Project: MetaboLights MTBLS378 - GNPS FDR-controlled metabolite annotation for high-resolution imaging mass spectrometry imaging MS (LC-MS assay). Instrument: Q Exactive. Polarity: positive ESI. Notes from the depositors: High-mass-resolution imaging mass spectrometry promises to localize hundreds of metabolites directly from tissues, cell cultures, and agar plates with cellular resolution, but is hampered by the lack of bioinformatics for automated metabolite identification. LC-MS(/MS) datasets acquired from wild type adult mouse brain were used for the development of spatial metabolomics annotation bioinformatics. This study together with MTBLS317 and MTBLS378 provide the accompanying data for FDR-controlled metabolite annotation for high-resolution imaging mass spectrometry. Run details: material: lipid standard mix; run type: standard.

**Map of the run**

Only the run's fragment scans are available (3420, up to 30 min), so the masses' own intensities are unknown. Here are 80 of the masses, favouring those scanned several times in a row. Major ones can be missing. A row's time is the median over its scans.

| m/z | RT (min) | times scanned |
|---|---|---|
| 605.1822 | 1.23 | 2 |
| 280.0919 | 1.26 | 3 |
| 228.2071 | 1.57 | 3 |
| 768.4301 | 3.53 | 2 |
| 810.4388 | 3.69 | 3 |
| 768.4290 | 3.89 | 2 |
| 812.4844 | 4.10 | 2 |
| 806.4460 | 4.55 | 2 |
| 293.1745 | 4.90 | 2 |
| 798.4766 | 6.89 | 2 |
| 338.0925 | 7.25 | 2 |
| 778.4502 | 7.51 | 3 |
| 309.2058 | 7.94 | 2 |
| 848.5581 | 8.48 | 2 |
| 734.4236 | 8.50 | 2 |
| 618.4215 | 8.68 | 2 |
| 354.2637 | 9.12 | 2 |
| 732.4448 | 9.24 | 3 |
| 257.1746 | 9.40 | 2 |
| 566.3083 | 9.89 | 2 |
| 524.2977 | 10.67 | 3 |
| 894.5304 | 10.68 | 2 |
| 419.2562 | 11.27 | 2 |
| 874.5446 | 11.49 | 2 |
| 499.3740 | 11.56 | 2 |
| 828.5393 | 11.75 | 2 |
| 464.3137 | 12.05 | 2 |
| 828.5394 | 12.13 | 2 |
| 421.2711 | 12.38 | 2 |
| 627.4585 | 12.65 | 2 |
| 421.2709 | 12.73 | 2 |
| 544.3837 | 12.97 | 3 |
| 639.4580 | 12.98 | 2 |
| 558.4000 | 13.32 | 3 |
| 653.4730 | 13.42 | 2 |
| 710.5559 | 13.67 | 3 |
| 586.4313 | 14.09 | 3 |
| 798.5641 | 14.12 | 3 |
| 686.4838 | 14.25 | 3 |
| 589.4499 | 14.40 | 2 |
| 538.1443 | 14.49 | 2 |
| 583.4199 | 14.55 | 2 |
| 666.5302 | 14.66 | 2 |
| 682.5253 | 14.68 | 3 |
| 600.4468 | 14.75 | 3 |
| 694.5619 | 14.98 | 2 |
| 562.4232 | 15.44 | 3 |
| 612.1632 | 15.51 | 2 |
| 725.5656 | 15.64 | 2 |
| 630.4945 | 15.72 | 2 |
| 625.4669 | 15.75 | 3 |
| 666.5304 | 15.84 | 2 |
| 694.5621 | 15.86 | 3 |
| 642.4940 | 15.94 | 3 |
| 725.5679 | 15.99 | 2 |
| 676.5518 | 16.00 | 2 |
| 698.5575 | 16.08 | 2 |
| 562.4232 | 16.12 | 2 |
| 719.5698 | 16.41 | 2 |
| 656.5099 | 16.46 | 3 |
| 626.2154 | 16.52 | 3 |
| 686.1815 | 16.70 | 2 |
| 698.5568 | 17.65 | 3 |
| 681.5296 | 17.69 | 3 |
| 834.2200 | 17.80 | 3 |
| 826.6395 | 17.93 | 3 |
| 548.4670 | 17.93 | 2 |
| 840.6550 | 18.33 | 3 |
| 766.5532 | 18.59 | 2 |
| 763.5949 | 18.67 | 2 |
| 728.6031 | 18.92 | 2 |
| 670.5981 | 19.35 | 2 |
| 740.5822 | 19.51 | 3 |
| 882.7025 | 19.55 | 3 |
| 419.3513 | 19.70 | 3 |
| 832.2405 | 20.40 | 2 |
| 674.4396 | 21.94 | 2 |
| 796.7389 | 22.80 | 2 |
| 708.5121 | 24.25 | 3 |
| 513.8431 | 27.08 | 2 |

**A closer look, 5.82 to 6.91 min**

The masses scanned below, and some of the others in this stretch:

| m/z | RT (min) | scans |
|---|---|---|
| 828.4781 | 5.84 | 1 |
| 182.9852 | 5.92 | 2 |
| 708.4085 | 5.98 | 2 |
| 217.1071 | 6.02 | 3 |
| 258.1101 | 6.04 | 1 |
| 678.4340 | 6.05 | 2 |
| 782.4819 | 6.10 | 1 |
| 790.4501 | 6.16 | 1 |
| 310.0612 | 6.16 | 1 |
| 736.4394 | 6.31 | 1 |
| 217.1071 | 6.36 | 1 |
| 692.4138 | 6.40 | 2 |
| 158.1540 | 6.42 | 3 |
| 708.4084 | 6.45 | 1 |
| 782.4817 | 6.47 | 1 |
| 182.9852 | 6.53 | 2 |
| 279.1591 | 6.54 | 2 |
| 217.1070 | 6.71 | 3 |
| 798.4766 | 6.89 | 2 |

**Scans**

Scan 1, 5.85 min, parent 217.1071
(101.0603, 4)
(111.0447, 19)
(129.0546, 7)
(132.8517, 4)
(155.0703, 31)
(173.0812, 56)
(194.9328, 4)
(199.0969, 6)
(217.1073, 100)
Tentative composition C10H17O5+. This scan alone may not settle the call.
Chance of each structure for C10H16O5 [M+H]+: Lactone G (AA-DEG), O=C1CCCCC(=O)OCCOCCO1: 0.34; none of these: 0.66
Assigned peaks: 217.1073 = precursor; 199.0969 = C10H15O4+ (loss of H2O); 173.0812 = C8H13O4+ (loss of C2H4O); 155.0703 = C8H11O3+ (loss of C2H6O2); 129.0546 = C6H9O3+ (loss of C4H8O2); 111.0447 = C6H7O2+; 101.0603 = C5H9O2+

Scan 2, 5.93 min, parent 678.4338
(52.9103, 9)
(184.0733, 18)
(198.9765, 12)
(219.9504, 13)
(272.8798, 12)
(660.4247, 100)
Formula candidates: C32H66NNaO10P+ 0.37. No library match.

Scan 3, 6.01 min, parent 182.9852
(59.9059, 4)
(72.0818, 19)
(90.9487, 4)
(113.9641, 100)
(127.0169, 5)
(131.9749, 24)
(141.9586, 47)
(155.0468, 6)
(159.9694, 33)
Likely inorganic or metal-containing ion.

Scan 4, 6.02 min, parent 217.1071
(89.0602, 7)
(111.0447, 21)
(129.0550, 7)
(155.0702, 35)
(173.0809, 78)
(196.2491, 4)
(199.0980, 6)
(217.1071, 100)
Tentative composition C10H17O5+. This scan alone may not settle the call.
Chance of each structure: bis(2-hydroxyethyl) hexanedioate, O=C(CCCCC(=O)OCCO)OCCO as [M+H-H2O]+: 0.09; Lactone G (AA-DEG), O=C1CCCCC(=O)OCCOCCO1 as [M+H]+: 0.09; 6-[2-(2-hydroxyethoxy)ethoxy]-6-oxohexanoic acid, O=C(O)CCCCC(=O)OCCOCCO as [M+H-H2O]+: 0.06; none of these: 0.76
Assigned peaks: 217.1071 = precursor; 173.0809 = C8H13O4+ (loss of C2H4O); 155.0702 = C8H11O3+ (loss of C2H6O2); 129.0550 = C6H9O3+ (loss of C4H8O2); 111.0447 = C6H7O2+; 89.0602 = C4H9O2+

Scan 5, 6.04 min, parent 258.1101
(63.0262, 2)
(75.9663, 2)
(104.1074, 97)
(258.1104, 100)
Tentative composition C8H21NO6P+. This scan alone may not settle the call.
Assigned peaks: 258.1104 = precursor; 104.1074 = C5H14NO+

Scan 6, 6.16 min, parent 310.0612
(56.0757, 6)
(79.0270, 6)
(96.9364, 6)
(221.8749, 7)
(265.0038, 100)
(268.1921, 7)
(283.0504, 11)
Mass differences fit HCN to 283.0504. No confident formula. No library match.

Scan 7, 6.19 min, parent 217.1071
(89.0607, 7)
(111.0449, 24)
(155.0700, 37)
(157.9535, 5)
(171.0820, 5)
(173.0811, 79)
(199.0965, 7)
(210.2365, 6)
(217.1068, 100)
Tentative composition C10H17O5+. This scan alone may not settle the call.
Chance of each structure for C10H16O5 [M+H]+: Lactone G (AA-DEG), O=C1CCCCC(=O)OCCOCCO1: 0.39; none of these: 0.61
Assigned peaks: 217.1068 = precursor; 199.0965 = C10H15O4+ (loss of H2O); 173.0811 = C8H13O4+ (loss of C2H4O); 155.0700 = C8H11O3+ (loss of C2H6O2); 111.0449 = C6H7O2+; 89.0607 = C4H9O2+

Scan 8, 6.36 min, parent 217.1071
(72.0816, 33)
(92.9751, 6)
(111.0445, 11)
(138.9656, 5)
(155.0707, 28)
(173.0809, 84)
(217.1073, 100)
[M+H]+ of C10H16O5; best candidate, uncertain: Lactone G (AA-DEG), O=C1CCCCC(=O)OCCOCCO1. This scan alone may not settle the call.
Chance of each structure for C10H16O5 [M+H]+: Lactone G (AA-DEG), O=C1CCCCC(=O)OCCOCCO1: 0.51; none of these: 0.49
Assigned peaks: 217.1073 = precursor; 173.0809 = C8H13O4+ (loss of C2H4O); 155.0707 = C8H11O3+ (loss of C2H6O2); 111.0445 = C6H7O2+

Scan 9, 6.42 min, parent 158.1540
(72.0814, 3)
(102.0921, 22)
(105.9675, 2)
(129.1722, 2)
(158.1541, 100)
Likely formula C9H19NO ([M+H]+, ion C9H20NO+). This scan alone may not settle the call.
Assigned peaks: 158.1541 = precursor; 102.0921 = C5H12NO+ (loss of C4H8); 72.0814 = C4H10N+ (loss of C5H10O)

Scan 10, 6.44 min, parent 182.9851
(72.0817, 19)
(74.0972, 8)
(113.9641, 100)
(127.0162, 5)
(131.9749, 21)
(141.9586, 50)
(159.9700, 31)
Likely inorganic or metal-containing ion.

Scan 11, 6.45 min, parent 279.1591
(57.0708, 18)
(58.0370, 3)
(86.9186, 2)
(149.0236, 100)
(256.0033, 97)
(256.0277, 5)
Likely formula C16H22O4 ([M+H]+, ion C16H23O4+). Class: Benzene and substituted derivatives.
Assigned peaks: 149.0236 = C8H5O3+; 57.0708 = C4H9+

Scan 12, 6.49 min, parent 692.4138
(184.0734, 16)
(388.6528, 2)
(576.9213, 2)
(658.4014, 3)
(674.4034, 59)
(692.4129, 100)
Tentative composition C34H63NO11P+. This scan alone may not settle the call.
Assigned peaks: 692.4129 = precursor; 674.4034 = C34H61NO10P+ (loss of H2O)

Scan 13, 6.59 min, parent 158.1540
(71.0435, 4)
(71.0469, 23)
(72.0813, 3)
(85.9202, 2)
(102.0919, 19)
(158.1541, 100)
Ion formula C9H20NO+; adduct and structure open. This scan alone may not settle the call.

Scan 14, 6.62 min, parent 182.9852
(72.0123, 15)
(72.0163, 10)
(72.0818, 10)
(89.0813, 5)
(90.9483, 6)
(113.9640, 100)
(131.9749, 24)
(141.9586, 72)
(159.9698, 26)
Likely inorganic or metal-containing ion.

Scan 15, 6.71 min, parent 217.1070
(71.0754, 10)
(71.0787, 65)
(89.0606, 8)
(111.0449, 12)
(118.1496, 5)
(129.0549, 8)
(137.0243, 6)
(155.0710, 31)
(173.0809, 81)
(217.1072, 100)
Likely formula C9H14N4O ([M+Na]+, ion C9H14N4NaO+).

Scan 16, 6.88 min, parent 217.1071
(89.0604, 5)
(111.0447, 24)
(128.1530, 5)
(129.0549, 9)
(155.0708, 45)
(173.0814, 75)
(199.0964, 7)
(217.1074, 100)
Formula candidates: C10H17O5+ 0.88. Top candidate: [M+H]+ of C10H16O5. Under C10H17O5+: assigned product ions: 199.0964 C10H15O4+, 173.0814 C8H13O4+, 155.0708 C8H11O3+, 129.0549 C6H9O3+, 111.0447 C6H7O2+, 89.0604 C4H9O2+. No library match.

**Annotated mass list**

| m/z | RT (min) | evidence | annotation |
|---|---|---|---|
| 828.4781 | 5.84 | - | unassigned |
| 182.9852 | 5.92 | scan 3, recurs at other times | probably an inorganic or metal-containing ion (perhaps background, or a peak's tail) |
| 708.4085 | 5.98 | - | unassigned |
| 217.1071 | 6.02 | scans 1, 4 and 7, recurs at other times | tentatively C10H17O5+ (perhaps background, or a peak's tail) |
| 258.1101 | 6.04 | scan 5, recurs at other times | tentatively C8H21NO6P+ (perhaps background, or a peak's tail) |
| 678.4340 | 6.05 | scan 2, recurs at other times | unassigned (perhaps background, or a peak's tail) |
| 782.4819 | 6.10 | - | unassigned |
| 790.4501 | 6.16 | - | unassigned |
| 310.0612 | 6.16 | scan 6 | unassigned |
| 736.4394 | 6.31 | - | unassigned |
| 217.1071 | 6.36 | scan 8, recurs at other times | tentatively Lactone G (AA-DEG), C10H16O5 [M+H]+, usually a lab contaminant (perhaps background, or a peak's tail) |
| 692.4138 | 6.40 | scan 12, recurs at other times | tentatively C34H63NO11P+ (perhaps background, or a peak's tail) |
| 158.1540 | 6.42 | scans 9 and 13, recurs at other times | probably C9H19NO [M+H]+ (perhaps background, or a peak's tail) |
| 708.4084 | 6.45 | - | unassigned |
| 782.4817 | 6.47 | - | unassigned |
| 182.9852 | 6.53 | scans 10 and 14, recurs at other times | probably an inorganic or metal-containing ion (perhaps background, or a peak's tail) |
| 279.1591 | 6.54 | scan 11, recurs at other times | probably C16H22O4 [M+H]+ (perhaps background, or a peak's tail) |
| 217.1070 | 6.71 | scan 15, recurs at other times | probably C9H14N4O [M+Na]+ (perhaps background, or a peak's tail) |
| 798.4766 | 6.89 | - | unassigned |